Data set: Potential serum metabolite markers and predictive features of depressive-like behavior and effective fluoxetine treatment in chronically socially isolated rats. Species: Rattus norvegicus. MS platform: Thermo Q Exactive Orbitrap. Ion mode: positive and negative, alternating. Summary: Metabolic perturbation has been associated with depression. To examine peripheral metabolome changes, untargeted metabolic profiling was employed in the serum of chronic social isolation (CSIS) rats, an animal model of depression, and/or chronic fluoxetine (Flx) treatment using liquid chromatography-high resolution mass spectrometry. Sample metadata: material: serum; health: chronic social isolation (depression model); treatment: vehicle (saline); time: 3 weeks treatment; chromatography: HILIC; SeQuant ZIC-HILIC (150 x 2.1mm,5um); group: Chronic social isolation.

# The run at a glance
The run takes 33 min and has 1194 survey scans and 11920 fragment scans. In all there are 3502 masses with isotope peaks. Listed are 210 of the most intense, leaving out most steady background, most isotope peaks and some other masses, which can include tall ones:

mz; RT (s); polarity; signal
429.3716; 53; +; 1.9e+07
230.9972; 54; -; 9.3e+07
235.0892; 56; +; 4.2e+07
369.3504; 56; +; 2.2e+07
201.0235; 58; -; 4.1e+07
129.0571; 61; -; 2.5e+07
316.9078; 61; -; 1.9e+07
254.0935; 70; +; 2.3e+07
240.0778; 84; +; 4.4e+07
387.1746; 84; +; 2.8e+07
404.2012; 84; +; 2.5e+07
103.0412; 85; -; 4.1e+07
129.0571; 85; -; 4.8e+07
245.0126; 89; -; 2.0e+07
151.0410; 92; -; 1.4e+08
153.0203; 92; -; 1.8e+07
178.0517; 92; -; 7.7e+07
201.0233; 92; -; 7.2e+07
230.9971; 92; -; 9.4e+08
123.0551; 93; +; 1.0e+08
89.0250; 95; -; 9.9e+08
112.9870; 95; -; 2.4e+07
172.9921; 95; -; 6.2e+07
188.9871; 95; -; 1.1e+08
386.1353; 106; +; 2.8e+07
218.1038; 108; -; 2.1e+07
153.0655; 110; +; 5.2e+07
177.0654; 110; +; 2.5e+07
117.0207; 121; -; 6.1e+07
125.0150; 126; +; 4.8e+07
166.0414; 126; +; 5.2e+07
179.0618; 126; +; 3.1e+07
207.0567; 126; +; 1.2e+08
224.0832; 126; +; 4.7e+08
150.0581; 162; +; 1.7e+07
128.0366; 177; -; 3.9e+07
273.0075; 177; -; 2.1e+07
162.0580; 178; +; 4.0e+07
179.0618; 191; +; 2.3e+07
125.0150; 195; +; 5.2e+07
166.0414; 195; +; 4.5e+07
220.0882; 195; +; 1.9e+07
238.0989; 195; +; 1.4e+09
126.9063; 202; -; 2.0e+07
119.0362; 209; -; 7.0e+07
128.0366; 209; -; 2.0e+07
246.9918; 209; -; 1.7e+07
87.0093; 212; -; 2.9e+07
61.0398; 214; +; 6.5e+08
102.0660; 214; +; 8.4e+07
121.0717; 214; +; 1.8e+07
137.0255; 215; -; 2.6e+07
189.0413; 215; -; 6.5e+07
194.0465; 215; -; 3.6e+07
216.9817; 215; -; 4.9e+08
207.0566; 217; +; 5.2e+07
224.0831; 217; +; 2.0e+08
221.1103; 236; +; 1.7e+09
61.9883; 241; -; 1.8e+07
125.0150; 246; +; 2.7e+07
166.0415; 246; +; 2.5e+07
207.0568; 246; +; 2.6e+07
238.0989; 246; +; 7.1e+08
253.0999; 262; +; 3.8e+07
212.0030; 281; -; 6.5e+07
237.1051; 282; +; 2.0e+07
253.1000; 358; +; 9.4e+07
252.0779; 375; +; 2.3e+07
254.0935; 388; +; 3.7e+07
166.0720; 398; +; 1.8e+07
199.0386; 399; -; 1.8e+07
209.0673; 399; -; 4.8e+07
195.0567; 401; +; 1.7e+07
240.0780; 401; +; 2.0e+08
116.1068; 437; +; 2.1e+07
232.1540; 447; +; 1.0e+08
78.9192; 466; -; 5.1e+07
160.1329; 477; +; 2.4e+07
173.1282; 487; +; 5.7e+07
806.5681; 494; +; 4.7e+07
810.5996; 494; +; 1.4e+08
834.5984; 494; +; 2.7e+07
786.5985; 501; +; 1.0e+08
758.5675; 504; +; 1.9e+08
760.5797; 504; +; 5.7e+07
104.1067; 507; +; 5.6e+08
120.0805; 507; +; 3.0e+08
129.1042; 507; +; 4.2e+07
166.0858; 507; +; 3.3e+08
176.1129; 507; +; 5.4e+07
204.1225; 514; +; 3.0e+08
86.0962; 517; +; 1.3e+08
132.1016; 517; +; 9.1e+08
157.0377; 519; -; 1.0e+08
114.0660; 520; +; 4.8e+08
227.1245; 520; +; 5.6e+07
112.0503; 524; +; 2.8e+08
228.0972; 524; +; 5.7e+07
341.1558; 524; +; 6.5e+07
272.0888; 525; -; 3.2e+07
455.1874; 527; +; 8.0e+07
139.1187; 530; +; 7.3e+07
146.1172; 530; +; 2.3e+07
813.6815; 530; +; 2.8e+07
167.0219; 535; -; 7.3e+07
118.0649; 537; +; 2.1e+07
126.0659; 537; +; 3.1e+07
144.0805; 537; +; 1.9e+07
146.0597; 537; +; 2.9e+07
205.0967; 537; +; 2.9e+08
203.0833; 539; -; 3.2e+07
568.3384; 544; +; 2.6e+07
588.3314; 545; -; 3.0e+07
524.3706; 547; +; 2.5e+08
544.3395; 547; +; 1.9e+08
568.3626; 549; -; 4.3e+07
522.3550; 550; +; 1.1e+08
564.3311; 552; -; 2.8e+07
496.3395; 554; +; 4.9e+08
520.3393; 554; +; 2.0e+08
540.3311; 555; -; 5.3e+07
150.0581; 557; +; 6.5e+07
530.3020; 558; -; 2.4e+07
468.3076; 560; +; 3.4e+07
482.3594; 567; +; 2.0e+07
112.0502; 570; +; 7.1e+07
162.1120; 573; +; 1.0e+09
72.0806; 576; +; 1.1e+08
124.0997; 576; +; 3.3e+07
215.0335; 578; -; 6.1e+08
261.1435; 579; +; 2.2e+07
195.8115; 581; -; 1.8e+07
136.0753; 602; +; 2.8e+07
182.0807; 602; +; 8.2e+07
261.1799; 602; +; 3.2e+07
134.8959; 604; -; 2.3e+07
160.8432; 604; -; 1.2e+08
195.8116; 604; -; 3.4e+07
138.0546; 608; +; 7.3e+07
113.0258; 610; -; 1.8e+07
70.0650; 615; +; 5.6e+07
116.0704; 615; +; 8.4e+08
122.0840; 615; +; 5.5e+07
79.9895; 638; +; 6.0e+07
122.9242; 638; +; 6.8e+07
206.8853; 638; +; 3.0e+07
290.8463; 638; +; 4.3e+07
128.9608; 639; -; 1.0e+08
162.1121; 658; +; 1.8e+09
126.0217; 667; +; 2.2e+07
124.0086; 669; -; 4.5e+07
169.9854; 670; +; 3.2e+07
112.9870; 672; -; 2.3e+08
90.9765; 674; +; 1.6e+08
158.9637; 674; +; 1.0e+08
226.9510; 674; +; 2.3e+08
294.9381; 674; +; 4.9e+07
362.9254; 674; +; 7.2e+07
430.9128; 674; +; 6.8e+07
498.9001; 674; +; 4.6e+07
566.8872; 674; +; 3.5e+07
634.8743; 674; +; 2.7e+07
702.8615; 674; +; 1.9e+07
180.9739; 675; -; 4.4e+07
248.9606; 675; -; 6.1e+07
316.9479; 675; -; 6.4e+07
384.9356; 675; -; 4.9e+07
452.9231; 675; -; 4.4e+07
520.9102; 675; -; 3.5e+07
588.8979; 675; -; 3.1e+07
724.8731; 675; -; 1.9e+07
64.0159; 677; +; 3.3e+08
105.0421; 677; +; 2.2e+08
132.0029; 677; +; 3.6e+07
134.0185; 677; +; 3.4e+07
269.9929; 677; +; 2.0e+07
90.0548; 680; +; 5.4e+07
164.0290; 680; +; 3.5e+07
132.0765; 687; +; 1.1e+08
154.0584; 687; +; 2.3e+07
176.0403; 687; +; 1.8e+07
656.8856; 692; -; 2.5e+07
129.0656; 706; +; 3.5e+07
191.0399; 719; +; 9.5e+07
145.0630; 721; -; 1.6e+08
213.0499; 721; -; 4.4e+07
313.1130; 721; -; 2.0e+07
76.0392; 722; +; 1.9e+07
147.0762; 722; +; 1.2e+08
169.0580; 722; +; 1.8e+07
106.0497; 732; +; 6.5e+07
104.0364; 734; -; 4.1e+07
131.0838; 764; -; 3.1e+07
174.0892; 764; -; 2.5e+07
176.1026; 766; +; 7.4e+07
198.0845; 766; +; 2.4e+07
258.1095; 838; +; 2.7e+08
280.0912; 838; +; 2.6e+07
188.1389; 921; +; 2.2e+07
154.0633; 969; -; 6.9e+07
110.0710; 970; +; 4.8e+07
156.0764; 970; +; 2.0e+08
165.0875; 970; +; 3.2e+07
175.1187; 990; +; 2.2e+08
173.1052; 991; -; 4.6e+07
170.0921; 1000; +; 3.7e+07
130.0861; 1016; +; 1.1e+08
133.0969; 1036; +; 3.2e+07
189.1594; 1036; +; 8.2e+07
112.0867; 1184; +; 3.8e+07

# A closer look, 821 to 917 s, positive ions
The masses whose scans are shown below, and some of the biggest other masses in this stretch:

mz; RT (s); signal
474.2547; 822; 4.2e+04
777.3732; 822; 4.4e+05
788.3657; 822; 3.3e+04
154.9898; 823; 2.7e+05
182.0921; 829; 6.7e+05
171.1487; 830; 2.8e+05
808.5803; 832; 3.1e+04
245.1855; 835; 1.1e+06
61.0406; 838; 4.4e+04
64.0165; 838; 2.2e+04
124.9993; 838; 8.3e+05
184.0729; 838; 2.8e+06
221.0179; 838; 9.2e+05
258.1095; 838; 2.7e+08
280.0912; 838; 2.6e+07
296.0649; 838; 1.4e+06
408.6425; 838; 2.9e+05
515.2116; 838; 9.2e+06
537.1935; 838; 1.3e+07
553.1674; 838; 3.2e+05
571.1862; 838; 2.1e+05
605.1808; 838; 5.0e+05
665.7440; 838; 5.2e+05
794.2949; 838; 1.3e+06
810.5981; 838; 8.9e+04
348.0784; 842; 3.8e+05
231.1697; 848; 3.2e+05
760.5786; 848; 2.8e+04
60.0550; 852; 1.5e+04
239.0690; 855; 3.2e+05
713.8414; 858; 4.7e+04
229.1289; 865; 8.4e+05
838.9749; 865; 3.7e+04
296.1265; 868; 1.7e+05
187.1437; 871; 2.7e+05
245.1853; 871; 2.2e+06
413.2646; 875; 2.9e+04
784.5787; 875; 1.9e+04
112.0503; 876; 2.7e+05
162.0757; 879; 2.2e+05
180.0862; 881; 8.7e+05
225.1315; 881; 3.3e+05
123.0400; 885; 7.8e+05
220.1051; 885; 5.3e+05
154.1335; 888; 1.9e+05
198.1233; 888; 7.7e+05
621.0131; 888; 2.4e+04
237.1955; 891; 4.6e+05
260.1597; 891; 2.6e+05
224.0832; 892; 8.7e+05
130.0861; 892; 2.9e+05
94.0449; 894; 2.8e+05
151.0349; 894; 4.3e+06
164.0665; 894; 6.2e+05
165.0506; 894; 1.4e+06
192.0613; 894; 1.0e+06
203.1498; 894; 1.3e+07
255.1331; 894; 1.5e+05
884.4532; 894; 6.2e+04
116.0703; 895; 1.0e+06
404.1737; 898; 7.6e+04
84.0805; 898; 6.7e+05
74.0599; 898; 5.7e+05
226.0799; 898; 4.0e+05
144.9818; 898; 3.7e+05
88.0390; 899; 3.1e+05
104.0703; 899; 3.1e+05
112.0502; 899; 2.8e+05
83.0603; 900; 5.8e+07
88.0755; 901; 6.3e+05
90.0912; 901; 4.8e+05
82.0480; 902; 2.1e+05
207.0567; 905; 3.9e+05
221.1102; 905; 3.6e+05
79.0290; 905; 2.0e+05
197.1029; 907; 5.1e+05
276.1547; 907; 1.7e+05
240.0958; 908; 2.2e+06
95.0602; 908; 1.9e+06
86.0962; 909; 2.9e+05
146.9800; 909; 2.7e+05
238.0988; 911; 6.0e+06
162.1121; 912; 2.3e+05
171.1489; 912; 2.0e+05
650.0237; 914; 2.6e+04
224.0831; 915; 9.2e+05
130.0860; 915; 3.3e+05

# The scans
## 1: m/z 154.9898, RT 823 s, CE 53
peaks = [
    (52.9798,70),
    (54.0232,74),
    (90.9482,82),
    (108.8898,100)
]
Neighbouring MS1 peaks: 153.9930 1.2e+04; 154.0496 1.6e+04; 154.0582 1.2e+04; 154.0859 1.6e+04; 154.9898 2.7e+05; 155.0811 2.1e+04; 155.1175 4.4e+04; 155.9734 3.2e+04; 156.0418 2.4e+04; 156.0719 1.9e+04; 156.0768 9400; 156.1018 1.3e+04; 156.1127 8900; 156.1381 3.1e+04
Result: Reads as inorganic or metal-containing ion. (p = 0.65)

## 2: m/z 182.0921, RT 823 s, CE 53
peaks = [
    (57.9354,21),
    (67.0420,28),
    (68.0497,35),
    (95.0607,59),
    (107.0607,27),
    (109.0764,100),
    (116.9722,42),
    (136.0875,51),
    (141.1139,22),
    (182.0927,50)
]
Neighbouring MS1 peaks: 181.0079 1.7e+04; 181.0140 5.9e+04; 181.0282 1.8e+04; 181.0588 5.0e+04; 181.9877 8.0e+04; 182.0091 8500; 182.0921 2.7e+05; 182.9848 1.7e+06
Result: Likely formula C8H11N3O2 ([M+H]+, ion C8H12N3O2+). (p = 0.97). Likely class: Carboxylic acids and derivatives.
Annotated peaks:
- 68.0497: C4H6N+
- 95.0607: C5H7N2+
- 107.0607: C6H7N2+
- 109.0764: C6H9N2+
- 136.0875: C7H10N3+
- 182.0927: C8H12N3O2+ (precursor)
Chance of each structure for C8H11N3O2 [M+H]+:
- Cn1cnc2c1CC(C(=O)O)NC2: 8%
- CC1NC(C(=O)O)Cc2[nH]cnc21: 5%
- other: 87%

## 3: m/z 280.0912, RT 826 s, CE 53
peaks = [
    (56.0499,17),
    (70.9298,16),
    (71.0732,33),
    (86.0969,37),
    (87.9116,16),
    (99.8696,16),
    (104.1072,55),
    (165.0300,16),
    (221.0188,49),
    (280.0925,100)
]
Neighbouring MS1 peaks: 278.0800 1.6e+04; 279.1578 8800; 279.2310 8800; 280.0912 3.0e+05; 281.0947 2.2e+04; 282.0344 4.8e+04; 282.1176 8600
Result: Tentatively Glycero-3-phosphocholine, C[N+](C)(C)CCOP(=O)([O-])OCC(O)CO (C8H20NO6P, [M+Na]+). (p = 0.62).
Annotated peaks:
- 56.0499: C3H6N+
- 86.0969: C5H12N+
- 104.1072: C5H14NO+
- 165.0300: C3H11NaO4P+
- 221.0188: C5H11NaO6P+
- 280.0925: C8H20NNaO6P+ (precursor)
Chance of each structure for C8H20NO6P [M+Na]+:
- Glycero-3-phosphocholine, C[N+](C)(C)CCOP(=O)([O-])OCC(O)CO: 62%
- beta-glycerylphosphocholine, C[N+](C)(C)CCOP(=O)([O-])OC(CO)CO: 9%
- other: 29%

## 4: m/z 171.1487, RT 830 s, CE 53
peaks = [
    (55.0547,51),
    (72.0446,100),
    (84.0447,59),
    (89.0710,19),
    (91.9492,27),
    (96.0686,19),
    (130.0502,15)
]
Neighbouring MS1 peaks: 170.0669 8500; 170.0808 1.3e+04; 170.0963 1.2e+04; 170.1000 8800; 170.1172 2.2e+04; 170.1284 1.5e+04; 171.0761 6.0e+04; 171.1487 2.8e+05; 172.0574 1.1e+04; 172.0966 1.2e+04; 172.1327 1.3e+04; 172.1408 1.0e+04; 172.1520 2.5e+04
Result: Likely formula C9H18N2O ([M+H]+, ion C9H19N2O+). (p = 0.92).
Annotated peaks:
- 55.0547: C4H7+
- 72.0446: C3H6NO+
- 84.0447: C4H6NO+
- 89.0710: C3H9N2O+
Chance of each structure for C9H18N2O [M+H]+:
- 3-Cyclohexyl-1,1-dimethylurea, CN(C)C(=O)NC1CCCCC1: 17%
- other: 83%

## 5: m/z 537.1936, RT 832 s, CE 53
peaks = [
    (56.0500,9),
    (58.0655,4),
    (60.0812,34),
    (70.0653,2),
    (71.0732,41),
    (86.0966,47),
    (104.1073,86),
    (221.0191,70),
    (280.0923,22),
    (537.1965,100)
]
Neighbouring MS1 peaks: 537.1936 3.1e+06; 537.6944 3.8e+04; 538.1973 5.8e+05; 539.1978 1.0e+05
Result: Appears at about the same time as scan 3, and together they fit one molecule, C8H20NO6P, as [M+Na]+ there and [2M+Na]+ here. The ion is then C16H40N2NaO12P2+.
Annotated peaks:
- 56.0500: C3H6N+
- 58.0655: C3H8N+
- 60.0812: C3H10N+
- 86.0966: C5H12N+
- 104.1073: C5H14NO+
- 280.0923: C8H20NNaO6P+
- 537.1965: C16H40N2NaO12P2+ (precursor)

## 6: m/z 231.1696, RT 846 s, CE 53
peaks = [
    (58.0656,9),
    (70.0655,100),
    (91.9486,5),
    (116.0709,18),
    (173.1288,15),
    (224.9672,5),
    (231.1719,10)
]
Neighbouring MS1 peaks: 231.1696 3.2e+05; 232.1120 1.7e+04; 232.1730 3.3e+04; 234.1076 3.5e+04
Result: Ion formula C11H23N2O3+; adduct and structure open. (p = 0.98).
Annotated peaks:
- 58.0656: C3H8N+
- 70.0655: C4H8N+
- 116.0709: C5H10NO2+
- 173.1288: C8H17N2O2+
- 231.1719: C11H23N2O3+ (precursor)

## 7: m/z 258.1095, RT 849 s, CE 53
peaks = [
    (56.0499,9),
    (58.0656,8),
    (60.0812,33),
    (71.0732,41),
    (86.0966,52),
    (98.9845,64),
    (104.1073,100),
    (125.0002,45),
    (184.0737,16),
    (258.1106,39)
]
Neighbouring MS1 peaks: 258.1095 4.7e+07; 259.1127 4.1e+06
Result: This mass peaks at the same time as that of scan 3, and the two masses fit one molecule, C8H20NO6P, as [M+Na]+ there and [M+H]+ here. Going by this scan only: Putatively Glycero-3-phosphocholine (C8H21NO6P, [M]+): C[N+](C)(C)CCOP(=O)(O)OCC(O)CO.
Annotated peaks:
- 56.0499: C3H6N+
- 58.0656: C3H8N+
- 60.0812: C3H10N+
- 86.0966: C5H12N+
- 98.9845: H4O4P+
- 104.1073: C5H14NO+
- 125.0002: C2H6O4P+
- 184.0737: C5H15NO4P+
- 258.1106: C8H21NO6P+ (precursor)

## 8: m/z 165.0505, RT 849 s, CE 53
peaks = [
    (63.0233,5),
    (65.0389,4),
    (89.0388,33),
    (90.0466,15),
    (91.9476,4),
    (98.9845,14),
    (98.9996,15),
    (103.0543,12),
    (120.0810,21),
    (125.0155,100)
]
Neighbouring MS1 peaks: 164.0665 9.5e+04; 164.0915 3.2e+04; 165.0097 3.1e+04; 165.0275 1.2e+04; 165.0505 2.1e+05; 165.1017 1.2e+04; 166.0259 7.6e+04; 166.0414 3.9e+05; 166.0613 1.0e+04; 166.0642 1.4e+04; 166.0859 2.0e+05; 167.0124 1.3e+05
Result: No annotation.

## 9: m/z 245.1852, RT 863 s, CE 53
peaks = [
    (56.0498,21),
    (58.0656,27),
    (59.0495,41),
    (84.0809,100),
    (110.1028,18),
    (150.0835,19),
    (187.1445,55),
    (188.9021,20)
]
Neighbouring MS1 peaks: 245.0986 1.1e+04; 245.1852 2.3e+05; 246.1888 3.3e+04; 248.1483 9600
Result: Ion formula C12H25N2O3+; adduct and structure open. (p = 0.98).
Annotated peaks:
- 56.0498: C3H6N+
- 58.0656: C3H8N+
- 59.0495: C3H7O+
- 84.0809: C5H10N+
- 187.1445: C9H19N2O2+

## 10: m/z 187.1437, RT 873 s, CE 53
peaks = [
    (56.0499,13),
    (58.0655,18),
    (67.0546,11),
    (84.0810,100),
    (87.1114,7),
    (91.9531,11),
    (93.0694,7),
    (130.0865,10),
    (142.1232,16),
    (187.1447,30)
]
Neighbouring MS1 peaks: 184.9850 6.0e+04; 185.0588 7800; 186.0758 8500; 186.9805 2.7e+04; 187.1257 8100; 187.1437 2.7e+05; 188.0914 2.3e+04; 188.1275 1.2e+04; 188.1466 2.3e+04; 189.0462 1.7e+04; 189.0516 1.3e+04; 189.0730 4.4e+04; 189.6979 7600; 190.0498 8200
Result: Appears at about the same time as scan 9, whose fragments include this mass, so it may be a piece formed before the scan. Without that clue: Ion formula C9H19N2O2+; adduct and structure open. (p = 1.00).
Annotated peaks:
- 56.0499: C3H6N+
- 58.0655: C3H8N+
- 67.0546: C5H7+
- 84.0810: C5H10N+
- 93.0694: C7H9+
- 130.0865: C6H12NO2+
- 142.1232: C8H16NO+
- 187.1447: C9H19N2O2+ (precursor)

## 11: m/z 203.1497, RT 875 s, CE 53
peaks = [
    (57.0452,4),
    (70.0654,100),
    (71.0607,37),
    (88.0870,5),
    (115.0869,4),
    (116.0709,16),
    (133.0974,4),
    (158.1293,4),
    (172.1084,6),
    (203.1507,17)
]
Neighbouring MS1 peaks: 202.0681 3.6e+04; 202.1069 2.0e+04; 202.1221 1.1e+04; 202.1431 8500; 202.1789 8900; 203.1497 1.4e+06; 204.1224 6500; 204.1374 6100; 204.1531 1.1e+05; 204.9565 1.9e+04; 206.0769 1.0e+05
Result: Neutral formula C8H18N4O2 ([M+H]+); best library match Symmetric dimethylarginine, SMILES CN=C(NC)NCCCC(N)C(=O)O. Alternative with the same formula: N,N-dimethylarginine (CN(C)C(=N)NCCCC(N)C(=O)O).
Annotated peaks:
- 57.0452: C2H5N2+
- 70.0654: C4H8N+
- 71.0607: C3H7N2+
- 88.0870: C3H10N3+
- 115.0869: C5H11N2O+
- 116.0709: C5H10NO2+
- 133.0974: C5H13N2O2+
- 158.1293: C7H16N3O+
- 172.1084: C7H14N3O2+
- 203.1507: C8H19N4O2+ (precursor)

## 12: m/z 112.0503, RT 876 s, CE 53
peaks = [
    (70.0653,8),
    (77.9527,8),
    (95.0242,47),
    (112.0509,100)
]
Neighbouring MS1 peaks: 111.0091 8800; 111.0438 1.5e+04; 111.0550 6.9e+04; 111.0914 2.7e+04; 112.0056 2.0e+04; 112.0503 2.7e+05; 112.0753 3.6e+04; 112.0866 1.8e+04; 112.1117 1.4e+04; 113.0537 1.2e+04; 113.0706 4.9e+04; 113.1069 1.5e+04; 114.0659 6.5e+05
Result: Likely formula C4H5N3O ([M+H]+, ion C4H6N3O+). (p = 0.86).
Annotated peaks:
- 95.0242: C4H3N2O+
- 112.0509: C4H6N3O+ (precursor)
Chance of each structure for C4H5N3O [M+H]+:
- Cytosine, N=c1ccnc(O)[nH]1: 27%
- other: 73%

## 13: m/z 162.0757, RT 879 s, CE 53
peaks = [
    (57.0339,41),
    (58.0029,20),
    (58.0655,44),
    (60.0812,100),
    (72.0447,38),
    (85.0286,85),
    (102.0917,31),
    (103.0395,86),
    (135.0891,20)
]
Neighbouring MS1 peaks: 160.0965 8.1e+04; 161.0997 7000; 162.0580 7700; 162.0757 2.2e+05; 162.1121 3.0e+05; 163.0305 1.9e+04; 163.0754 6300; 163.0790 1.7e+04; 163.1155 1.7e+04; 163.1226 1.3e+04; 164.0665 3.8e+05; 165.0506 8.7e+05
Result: Ion formula C6H12NO4+; adduct and structure open. (p = 1.00).
Annotated peaks:
- 57.0339: C3H5O+
- 58.0655: C3H8N+
- 60.0812: C3H10N+
- 72.0447: C3H6NO+
- 85.0286: C4H5O2+
- 103.0395: C4H7O3+
Chance of each structure for C6H11NO4 [M+H]+:
- 3-aminoadipic acid, NC(CCC(=O)O)CC(=O)O: 5%
- Aminoadipate, NC(CCCC(=O)O)C(=O)O: 4%
- 6-amino-4-hydroxy-6-oxohexanoic acid, NC(=O)CC(O)CCC(=O)O: 4%
- other: 87%

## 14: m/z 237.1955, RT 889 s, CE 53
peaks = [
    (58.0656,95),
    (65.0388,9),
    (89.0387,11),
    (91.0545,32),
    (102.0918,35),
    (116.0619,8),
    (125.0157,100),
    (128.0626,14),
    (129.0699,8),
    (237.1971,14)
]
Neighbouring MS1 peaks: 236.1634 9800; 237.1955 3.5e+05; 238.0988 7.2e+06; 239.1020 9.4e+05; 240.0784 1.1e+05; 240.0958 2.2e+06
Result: No annotation.

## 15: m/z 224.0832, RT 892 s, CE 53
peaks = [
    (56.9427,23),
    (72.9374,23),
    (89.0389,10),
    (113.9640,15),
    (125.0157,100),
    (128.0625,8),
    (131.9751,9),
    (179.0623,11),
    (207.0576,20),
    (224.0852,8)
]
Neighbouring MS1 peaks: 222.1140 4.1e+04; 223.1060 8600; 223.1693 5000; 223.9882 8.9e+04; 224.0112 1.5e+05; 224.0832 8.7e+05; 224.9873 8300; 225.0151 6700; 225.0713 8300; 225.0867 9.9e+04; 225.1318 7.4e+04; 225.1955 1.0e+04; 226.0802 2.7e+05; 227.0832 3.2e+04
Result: Ion formula C12H15ClNO+; adduct and structure open. (p = 1.00).
Annotated peaks:
- 89.0389: C7H5+
- 125.0157: C7H6Cl+
- 179.0623: C11H12Cl+
- 207.0576: C12H12ClO+
- 224.0852: C12H15ClNO+ (precursor)

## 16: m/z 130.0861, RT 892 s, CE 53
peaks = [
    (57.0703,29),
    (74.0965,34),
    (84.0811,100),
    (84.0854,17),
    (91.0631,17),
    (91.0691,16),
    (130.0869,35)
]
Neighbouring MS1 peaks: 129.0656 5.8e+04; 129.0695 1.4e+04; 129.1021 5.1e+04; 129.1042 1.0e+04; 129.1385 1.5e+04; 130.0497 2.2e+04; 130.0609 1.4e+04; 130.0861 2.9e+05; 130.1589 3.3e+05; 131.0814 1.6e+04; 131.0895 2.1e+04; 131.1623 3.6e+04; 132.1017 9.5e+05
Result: Likely formula C6H11NO2 ([M+H]+, ion C6H12NO2+). (p = 0.96).
Annotated peaks:
- 57.0703: C4H9+
- 74.0965: C4H12N+
- 84.0811: C5H10N+
- 130.0869: C6H12NO2+ (precursor)

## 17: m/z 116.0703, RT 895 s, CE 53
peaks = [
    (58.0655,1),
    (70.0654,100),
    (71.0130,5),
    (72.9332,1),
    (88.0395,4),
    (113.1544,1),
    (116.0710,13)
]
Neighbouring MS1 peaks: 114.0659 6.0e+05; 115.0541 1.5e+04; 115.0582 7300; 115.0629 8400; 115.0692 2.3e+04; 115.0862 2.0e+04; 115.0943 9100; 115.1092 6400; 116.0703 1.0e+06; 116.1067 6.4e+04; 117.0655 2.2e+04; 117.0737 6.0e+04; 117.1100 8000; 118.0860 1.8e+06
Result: Ion formula C5H10NO2+; adduct and structure open. Possibly formed in the source. (p = 1.00).
Annotated peaks:
- 70.0654: C4H8N+
- 71.0130: C3H3O2+
- 88.0395: C3H6NO2+
- 116.0710: C5H10NO2+ (precursor)

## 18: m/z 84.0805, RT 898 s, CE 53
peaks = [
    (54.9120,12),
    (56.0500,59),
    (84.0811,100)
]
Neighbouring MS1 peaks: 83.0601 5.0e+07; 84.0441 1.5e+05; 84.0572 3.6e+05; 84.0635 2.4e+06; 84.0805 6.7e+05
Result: Ion formula C5H10N+; adduct and structure open. (p = 1.00).
Annotated peaks:
- 56.0500: C3H6N+
- 84.0811: C5H10N+ (precursor)

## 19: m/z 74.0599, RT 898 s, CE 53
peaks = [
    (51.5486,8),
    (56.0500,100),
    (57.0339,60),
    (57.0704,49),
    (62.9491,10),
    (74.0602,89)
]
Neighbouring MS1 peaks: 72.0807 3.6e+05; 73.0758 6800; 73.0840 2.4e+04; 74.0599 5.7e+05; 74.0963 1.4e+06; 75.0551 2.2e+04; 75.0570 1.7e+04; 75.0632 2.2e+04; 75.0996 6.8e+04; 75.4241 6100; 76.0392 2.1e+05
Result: Tentatively Aminoacetone, CC(=O)CN (C3H7NO, [M+H]+). (p = 0.50) The spectrum may be mixed.
Annotated peaks:
- 56.0500: C3H6N+
- 57.0339: C3H5O+
- 74.0602: C3H8NO+ (precursor)
Chance of each structure for C3H7NO [M+H]+:
- Aminoacetone, CC(=O)CN: 50%
- other: 50%

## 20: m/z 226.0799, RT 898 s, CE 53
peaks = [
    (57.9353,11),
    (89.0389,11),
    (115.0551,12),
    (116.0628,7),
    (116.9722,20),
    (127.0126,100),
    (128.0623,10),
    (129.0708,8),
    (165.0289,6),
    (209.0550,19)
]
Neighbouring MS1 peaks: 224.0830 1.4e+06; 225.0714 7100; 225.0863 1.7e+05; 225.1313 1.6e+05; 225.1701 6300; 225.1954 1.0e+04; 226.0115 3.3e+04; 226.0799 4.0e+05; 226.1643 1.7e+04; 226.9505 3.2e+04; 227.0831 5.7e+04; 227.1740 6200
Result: Ion formula C12H15ClNO+; adduct and structure open. What was isolated is the M+2 isotope of that ion.

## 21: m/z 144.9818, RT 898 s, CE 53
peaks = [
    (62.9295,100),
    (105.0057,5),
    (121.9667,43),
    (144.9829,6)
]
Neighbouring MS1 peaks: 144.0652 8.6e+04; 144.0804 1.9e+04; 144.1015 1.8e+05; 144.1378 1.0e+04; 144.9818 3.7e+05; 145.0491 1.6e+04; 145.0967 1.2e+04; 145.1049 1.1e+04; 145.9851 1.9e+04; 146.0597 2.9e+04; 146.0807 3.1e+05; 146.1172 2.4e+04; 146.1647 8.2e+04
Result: Reads as inorganic or metal-containing ion. A better scan would help confirm this. (p = 0.78)

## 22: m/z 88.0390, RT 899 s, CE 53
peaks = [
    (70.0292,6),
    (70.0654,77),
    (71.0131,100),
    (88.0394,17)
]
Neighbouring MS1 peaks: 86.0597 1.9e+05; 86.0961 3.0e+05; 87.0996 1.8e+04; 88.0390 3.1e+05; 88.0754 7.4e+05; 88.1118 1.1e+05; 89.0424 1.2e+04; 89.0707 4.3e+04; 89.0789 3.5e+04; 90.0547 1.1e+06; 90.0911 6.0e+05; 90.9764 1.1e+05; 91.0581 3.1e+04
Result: Ion formula C3H6NO2+; adduct and structure open. (p = 1.00).
Annotated peaks:
- 70.0292: C3H4NO+
- 71.0131: C3H3O2+
- 88.0394: C3H6NO2+ (precursor)

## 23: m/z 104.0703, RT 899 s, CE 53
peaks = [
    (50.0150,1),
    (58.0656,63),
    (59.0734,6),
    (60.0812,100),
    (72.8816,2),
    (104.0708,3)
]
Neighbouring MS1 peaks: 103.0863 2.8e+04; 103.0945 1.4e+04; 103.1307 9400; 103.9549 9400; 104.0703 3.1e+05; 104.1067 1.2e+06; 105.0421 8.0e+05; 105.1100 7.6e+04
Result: Likely formula C4H9NO2 ([M+H]+, ion C4H10NO2+). (p = 0.74) The spectrum may be mixed.
Annotated peaks:
- 58.0656: C3H8N+
- 60.0812: C3H10N+
- 104.0708: C4H10NO2+ (precursor)

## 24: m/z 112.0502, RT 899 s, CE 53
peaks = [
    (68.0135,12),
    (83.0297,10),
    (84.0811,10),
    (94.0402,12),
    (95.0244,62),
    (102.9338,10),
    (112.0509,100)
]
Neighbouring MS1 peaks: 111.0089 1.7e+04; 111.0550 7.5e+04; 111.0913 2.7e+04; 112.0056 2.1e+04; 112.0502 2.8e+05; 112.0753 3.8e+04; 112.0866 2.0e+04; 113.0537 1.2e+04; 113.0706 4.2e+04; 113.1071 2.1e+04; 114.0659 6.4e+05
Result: [M+H]+ of C4H5N3O; probably Cytosine, N=c1ccnc(O)[nH]1 or a near isomer. (p = 0.70). Likely class: Diazines.
Annotated peaks:
- 68.0135: C3H2NO+
- 94.0402: C4H4N3+
- 95.0244: C4H3N2O+
- 112.0509: C4H6N3O+ (precursor)
Chance of each structure for C4H5N3O [M+H]+:
- Cytosine, N=c1ccnc(O)[nH]1: 43%
- other: 57%

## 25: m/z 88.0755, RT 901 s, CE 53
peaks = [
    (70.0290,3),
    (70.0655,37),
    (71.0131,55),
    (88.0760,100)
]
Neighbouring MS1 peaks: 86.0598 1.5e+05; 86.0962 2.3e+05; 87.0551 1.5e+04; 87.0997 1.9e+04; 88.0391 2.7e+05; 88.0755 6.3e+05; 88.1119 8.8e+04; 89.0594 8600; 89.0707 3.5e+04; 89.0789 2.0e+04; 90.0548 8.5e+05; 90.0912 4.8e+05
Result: Likely formula C4H9NO ([M+H]+, ion C4H10NO+).

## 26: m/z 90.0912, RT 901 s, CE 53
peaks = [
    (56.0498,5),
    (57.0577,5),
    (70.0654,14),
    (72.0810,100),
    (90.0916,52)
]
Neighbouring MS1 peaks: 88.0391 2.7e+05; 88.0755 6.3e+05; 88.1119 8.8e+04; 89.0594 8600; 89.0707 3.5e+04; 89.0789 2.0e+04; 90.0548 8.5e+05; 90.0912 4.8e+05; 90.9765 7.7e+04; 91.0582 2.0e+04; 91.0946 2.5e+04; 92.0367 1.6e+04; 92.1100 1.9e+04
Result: Tentatively Dimethylethanolamine, CN(C)CCO (C4H11NO, [M+H]+). (p = 0.58) Likely class: Organonitrogen compounds. The spectrum may be mixed.
Annotated peaks:
- 56.0498: C3H6N+
- 72.0810: C4H10N+
- 90.0916: C4H12NO+ (precursor)
Chance of each structure for C4H11NO [M+H]+:
- Dimethylethanolamine, CN(C)CCO: 58%
- other: 42%

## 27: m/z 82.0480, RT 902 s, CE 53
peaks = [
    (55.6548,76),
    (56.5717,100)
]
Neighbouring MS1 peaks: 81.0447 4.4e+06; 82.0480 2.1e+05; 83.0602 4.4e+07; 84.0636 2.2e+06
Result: Ion formula C4H5N2+; adduct and structure open. What was isolated is the M+1 isotope of that ion.

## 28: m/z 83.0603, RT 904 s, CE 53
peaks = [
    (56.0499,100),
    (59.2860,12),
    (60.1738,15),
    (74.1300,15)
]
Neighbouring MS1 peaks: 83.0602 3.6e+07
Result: Ion formula C4H7N2+; adduct and structure open. A better scan would help confirm this. (p = 0.98).
Annotated peaks:
- 56.0499: C3H6N+
Chance of each structure for C4H6N2 [M+H]+:
- Fomepizole, Cc1cn[nH]c1: 19%
- 1-Methylimidazole, Cn1ccnc1: 3%
- other: 78%

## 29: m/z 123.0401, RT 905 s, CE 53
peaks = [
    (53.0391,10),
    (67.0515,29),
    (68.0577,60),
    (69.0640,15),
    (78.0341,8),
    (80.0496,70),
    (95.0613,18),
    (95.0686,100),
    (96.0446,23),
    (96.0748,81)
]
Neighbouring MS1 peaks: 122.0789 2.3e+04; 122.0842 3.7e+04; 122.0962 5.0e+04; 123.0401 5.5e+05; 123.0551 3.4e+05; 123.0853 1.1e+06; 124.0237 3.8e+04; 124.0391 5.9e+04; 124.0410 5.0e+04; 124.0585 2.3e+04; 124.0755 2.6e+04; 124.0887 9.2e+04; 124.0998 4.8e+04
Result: No annotation. The spectrum may be mixed.

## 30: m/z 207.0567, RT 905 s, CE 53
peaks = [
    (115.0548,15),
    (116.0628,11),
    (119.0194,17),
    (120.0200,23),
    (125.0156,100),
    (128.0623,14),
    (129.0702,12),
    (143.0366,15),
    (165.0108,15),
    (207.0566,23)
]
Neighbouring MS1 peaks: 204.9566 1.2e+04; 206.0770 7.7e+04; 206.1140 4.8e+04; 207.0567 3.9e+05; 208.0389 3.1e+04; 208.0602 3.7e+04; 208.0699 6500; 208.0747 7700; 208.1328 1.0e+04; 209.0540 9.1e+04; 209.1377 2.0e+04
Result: Ion formula C12H12ClO+; adduct and structure open. A better scan would help confirm this. (p = 0.91).
Annotated peaks:
- 115.0548: C9H7+
- 116.0628: C9H8+•
- 125.0156: C7H6Cl+
- 128.0623: C10H8+•
- 129.0702: C10H9+
- 165.0108: C9H6ClO+
- 207.0566: C12H12ClO+ (precursor)
Chance of each structure for C12H13ClO2 [M+H-H2O]+:
- 2-(2-chlorophenyl)-2-hydroxycyclohexan-1-one, O=C1CCCCC1(O)c1ccccc1Cl: 10%
- other: 90%

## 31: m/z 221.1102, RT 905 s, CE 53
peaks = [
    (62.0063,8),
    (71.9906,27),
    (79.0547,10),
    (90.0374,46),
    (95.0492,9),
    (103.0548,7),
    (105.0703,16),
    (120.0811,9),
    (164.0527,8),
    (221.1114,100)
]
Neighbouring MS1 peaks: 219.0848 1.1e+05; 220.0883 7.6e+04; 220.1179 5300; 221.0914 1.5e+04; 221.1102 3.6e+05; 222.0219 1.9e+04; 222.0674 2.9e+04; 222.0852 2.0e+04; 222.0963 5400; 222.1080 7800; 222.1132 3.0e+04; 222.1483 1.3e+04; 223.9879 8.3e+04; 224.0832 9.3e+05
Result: Tentatively Xylazine, Cc1cccc(C)c1NC1=NCCCS1 (C12H16N2S, [M+H]+). (p = 0.51).
Annotated peaks:
- 62.0063: CH4NS+
- 71.9906: C2H2NS+
- 79.0547: C6H7+
- 90.0374: C3H8NS+
- 103.0548: C8H7+
- 105.0703: C8H9+
- 120.0811: C8H10N+
- 164.0527: C9H10NS+
- 221.1114: C12H17N2S+ (precursor)
Chance of each structure for C12H16N2S [M+H]+:
- Xylazine, Cc1cccc(C)c1NC1=NCCCS1: 51%
- other: 49%

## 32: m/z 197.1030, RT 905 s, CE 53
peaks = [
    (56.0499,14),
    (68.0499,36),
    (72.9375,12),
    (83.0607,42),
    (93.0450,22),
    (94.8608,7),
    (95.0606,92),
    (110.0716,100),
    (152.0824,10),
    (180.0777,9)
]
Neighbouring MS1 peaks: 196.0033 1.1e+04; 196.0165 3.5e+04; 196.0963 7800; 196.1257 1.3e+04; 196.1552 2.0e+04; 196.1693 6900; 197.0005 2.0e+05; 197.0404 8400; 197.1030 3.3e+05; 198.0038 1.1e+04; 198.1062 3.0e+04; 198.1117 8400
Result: Likely formula C8H12N4O2 ([M+H]+, ion C8H13N4O2+). (p = 0.90). Likely class: Carboxylic acids and derivatives.
Annotated peaks:
- 56.0499: C3H6N+
- 68.0499: C4H6N+
- 83.0607: C4H7N2+
- 93.0450: C5H5N2+
- 95.0606: C5H7N2+
- 110.0716: C5H8N3+
- 152.0824: C7H10N3O+
- 180.0777: C8H10N3O2+
Chance of each structure for C8H12N4O2 [M+H]+:
- 2-acetamido-3-(1H-imidazol-5-yl)propanamide, CC(=O)NC(Cc1cnc[nH]1)C(N)=O: 43%
- N-acetyl-2-amino-3-(1H-imidazol-5-yl)propanamide, CC(=O)NC(=O)C(N)Cc1cnc[nH]1: 32%
- other: 25%

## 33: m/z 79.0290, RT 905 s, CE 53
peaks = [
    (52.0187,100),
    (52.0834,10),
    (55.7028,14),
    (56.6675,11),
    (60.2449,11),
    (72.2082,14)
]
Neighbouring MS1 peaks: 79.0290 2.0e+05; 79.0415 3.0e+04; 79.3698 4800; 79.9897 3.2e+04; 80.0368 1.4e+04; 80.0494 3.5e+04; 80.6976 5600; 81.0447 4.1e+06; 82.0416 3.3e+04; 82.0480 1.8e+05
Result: Likely formula C4H2N2 ([M+H]+, ion C4H3N2+). A better scan would help confirm this. (p = 0.78).
Annotated peaks:
- 52.0187: C3H2N+

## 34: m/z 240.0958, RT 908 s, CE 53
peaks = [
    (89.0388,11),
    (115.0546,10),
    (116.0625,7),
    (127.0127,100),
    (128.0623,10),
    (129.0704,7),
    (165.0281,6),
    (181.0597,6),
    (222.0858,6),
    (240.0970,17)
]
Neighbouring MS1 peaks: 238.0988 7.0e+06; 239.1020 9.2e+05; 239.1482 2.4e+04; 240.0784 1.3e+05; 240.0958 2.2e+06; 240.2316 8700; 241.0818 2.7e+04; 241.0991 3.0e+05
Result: Ion formula C13H17ClNO+; adduct and structure open. What was isolated is the M+2 isotope of that ion.

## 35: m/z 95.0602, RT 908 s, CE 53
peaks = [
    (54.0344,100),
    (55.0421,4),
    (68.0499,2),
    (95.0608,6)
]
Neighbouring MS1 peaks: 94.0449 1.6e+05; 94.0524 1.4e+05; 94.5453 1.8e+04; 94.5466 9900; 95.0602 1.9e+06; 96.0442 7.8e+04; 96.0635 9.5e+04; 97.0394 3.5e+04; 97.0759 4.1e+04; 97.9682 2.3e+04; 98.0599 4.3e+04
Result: Ion formula C5H7N2+; adduct and structure open. Possibly formed in the source. (p = 1.00).
Annotated peaks:
- 54.0344: C3H4N+
- 95.0608: C5H7N2+ (precursor)

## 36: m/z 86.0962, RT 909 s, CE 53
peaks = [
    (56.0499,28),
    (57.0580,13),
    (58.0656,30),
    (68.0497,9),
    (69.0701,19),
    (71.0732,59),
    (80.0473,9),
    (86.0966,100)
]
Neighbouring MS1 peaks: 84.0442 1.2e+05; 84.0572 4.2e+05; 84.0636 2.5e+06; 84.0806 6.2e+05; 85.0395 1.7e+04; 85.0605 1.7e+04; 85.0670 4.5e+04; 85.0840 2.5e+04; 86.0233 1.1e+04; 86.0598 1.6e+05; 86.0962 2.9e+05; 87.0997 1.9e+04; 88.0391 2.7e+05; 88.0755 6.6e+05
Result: Ion formula C5H12N+; adduct and structure open. (p = 1.00).
Annotated peaks:
- 56.0499: C3H6N+
- 58.0656: C3H8N+
- 69.0701: C5H9+
- 86.0966: C5H12N+ (precursor)

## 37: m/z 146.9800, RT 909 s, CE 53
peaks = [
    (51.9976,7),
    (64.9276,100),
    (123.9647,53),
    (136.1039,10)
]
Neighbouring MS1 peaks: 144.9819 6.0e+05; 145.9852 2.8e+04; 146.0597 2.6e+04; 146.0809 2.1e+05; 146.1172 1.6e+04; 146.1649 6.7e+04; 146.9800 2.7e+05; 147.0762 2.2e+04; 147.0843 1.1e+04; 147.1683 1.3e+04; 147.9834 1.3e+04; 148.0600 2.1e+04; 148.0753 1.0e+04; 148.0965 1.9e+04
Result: Reads as inorganic or metal-containing ion. (p = 0.65)

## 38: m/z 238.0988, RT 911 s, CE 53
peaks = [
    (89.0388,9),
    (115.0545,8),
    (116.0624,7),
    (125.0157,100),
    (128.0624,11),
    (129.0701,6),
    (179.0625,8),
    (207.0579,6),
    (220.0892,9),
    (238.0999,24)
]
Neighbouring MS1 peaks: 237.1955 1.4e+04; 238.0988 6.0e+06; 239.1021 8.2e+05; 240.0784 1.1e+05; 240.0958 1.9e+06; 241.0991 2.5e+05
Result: Neutral formula C13H16ClNO ([M+H]+); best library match Ketamine, SMILES CNC1(c2ccccc2Cl)CCCCC1=O.
Annotated peaks:
- 89.0388: C7H5+
- 115.0545: C9H7+
- 125.0157: C7H6Cl+ chlorobenzyl
- 128.0624: C10H8+•
- 129.0701: C10H9+
- 238.0999: C13H17ClNO+ (precursor)

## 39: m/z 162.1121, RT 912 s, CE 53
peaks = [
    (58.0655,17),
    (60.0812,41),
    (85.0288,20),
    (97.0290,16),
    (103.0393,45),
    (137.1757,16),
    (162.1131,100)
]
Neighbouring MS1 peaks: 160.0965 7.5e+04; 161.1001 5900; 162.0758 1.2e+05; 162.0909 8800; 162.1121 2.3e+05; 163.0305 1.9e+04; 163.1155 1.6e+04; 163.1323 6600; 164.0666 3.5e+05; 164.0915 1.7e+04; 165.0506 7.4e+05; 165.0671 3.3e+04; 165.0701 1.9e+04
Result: Ion formula C7H16NO3+; adduct and structure open. (p = 1.00).
Annotated peaks:
- 58.0655: C3H8N+
- 60.0812: C3H10N+
- 85.0288: C4H5O2+
- 103.0393: C4H7O3+
- 162.1131: C7H16NO3+ (precursor)

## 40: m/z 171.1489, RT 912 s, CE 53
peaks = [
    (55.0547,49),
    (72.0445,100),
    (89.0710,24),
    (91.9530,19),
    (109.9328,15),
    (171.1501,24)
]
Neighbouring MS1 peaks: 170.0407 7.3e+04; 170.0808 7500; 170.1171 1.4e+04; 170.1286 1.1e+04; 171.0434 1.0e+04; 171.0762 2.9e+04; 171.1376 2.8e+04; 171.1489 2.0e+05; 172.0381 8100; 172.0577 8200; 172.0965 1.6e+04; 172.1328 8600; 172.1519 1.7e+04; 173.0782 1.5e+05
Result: Likely formula C9H18N2O ([M+H]+, ion C9H19N2O+). (p = 0.98).
Annotated peaks:
- 55.0547: C4H7+
- 72.0445: C3H6NO+
- 89.0710: C3H9N2O+
- 171.1501: C9H19N2O+ (precursor)
Chance of each structure for C9H18N2O [M+H]+:
- 3-Cyclohexyl-1,1-dimethylurea, CN(C)C(=O)NC1CCCCC1: 14%
- N,N,4,4,6-pentamethyl-5,6-dihydro-1,3-oxazin-2-amine, CC1CC(C)(C)N=C(N(C)C)O1: 11%
- other: 75%

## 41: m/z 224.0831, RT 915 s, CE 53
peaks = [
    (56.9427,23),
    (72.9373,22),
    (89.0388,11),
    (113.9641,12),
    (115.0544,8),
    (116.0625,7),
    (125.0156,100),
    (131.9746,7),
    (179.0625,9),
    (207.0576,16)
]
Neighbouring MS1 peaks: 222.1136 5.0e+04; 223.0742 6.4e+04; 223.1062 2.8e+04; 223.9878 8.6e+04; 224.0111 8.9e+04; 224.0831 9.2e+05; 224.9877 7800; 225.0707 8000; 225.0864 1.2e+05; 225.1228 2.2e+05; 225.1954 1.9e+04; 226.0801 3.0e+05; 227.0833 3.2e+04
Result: Ion formula C12H15ClNO+; adduct and structure open. (p = 1.00). Likely class: Benzene and substituted derivatives.
Annotated peaks:
- 89.0388: C7H5+
- 115.0544: C9H7+
- 125.0156: C7H6Cl+
- 179.0625: C11H12Cl+
- 207.0576: C12H12ClO+

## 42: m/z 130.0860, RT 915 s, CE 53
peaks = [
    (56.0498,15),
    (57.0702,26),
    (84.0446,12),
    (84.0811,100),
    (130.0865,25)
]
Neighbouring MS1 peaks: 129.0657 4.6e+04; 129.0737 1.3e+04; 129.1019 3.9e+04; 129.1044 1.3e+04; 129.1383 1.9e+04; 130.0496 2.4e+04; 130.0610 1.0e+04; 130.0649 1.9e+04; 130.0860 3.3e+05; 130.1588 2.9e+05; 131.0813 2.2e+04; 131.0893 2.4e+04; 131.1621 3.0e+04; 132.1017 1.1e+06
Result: Ion formula C6H12NO2+; adduct and structure open. (p = 1.00). Likely class: Carboxylic acids and derivatives. Possibly formed in the source.
Annotated peaks:
- 56.0498: C3H6N+
- 57.0702: C4H9+
- 84.0446: C4H6NO+
- 84.0811: C5H10N+
- 130.0865: C6H12NO2+ (precursor)

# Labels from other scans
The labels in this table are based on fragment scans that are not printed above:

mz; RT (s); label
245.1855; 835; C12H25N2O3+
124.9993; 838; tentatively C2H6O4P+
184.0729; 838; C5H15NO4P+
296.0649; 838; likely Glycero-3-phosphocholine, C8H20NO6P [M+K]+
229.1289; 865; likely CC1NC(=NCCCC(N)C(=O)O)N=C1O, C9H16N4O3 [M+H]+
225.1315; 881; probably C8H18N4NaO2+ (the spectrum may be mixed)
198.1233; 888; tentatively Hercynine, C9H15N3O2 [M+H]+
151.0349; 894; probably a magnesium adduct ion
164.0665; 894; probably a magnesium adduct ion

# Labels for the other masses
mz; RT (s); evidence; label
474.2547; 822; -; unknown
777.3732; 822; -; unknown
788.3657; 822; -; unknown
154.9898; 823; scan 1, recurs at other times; probably an inorganic or metal-containing ion (perhaps background, or a peak's tail)
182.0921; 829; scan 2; probably C8H11N3O2 [M+H]+
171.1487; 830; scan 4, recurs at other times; probably C9H18N2O [M+H]+ (perhaps background, or a peak's tail)
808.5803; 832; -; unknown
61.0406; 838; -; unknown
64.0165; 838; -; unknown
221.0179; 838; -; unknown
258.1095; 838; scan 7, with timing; putatively Glycero-3-phosphocholine, C8H21NO6P [M]+, though it may just be [M+H]+ of the molecule that gives 296.0649 (likely Glycero-3-phosphocholine)
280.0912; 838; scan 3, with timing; probably [M+Na]+ of the molecule that gives 296.0649 (likely Glycero-3-phosphocholine)
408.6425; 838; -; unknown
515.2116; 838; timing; probably [2M+H]+ of the molecule that gives 296.0649 (likely Glycero-3-phosphocholine)
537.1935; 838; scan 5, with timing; probably [2M+Na]+ of the molecule that gives 296.0649 (likely Glycero-3-phosphocholine)
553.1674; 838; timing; probably [2M+K]+ of the molecule that gives 296.0649 (likely Glycero-3-phosphocholine)
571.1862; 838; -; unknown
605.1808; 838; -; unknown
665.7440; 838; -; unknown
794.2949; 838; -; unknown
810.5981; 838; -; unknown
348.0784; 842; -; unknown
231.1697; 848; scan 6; C11H23N2O3+
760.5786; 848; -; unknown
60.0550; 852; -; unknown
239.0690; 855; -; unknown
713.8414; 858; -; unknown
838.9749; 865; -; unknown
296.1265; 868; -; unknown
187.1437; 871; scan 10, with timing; C9H19N2O2+, probably an in-source fragment of the molecule that gives 245.1853 (C12H25N2O3+)
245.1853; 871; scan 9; C12H25N2O3+
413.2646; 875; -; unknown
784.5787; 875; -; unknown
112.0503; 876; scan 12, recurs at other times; probably C4H5N3O [M+H]+ (perhaps background, or a peak's tail)
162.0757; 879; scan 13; C6H12NO4+
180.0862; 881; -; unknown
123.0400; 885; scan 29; unknown
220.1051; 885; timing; probably [M+Na]+ of the molecule that gives 198.1233 (tentatively Hercynine)
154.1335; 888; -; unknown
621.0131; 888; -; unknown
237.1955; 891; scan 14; unknown
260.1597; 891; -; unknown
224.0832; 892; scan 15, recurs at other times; C12H15ClNO+ (perhaps background, or a peak's tail)
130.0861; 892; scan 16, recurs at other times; probably C6H11NO2 [M+H]+ (perhaps background, or a peak's tail)
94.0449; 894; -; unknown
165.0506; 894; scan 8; unknown
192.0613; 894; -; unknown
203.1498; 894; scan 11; putatively Symmetric dimethylarginine or an isomer, C8H18N4O2 [M+H]+
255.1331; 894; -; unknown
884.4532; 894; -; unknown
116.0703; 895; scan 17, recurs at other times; C5H10NO2+ (perhaps background, or a peak's tail)
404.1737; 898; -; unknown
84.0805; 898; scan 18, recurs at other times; C5H10N+ (perhaps background, or a peak's tail)
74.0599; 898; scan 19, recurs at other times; tentatively Aminoacetone, C3H7NO [M+H]+ (the spectrum may be mixed) (perhaps background, or a peak's tail)
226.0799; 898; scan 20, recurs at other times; perhaps an isotope peak of C12H15ClNO+ (perhaps background, or a peak's tail)
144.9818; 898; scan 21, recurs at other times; probably an inorganic or metal-containing ion (perhaps background, or a peak's tail)
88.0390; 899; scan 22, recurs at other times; C3H6NO2+ (perhaps background, or a peak's tail)
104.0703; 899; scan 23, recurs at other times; probably C4H9NO2 [M+H]+ (the spectrum may be mixed) (perhaps background, or a peak's tail)
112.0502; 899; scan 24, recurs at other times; likely Cytosine or an isomer, C4H5N3O [M+H]+ (perhaps background, or a peak's tail)
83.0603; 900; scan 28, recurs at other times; probably C4H7N2+ (perhaps background, or a peak's tail)
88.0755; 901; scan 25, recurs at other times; probably C4H9NO [M+H]+ (perhaps background, or a peak's tail)
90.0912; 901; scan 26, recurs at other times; tentatively Dimethylethanolamine, C4H11NO [M+H]+ (the spectrum may be mixed) (perhaps background, or a peak's tail)
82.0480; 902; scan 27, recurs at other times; perhaps an isotope peak of C4H5N2+ (perhaps background, or a peak's tail)
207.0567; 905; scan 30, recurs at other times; probably C12H12ClO+ (perhaps background, or a peak's tail)
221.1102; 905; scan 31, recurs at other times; tentatively Xylazine, C12H16N2S [M+H]+ (perhaps background, or a peak's tail)
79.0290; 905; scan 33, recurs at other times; probably C4H2N2 [M+H]+ (perhaps background, or a peak's tail)
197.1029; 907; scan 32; probably C8H12N4O2 [M+H]+
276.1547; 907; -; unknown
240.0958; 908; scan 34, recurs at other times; perhaps an isotope peak of C13H17ClNO+ (perhaps background, or a peak's tail)
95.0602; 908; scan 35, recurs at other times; C5H7N2+ (perhaps background, or a peak's tail)
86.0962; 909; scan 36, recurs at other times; C5H12N+ (perhaps background, or a peak's tail)
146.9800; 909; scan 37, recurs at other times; probably an inorganic or metal-containing ion (perhaps background, or a peak's tail)
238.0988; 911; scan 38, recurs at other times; putatively Ketamine, C13H16ClNO [M+H]+ (perhaps background, or a peak's tail)
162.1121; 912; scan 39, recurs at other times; C7H16NO3+ (perhaps background, or a peak's tail)
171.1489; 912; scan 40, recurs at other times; probably C9H18N2O [M+H]+ (perhaps background, or a peak's tail)
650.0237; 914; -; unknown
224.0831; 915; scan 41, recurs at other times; C12H15ClNO+ (perhaps background, or a peak's tail)
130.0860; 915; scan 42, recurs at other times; C6H12NO2+ (perhaps background, or a peak's tail)

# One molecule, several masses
- At 838 s, 5 masses probably come from one molecule, likely Glycero-3-phosphocholine (C8H20NO6P): 296.0649 [M+K]+, 280.0912 [M+Na]+, 515.2116 [2M+H]+, 537.1935 [2M+Na]+ and 553.1674 [2M+K]+.
- At 888 s, 2 masses probably come from one molecule, tentatively Hercynine (C9H15N3O2): 198.1233 [M+H]+ and 220.1051 [M+Na]+.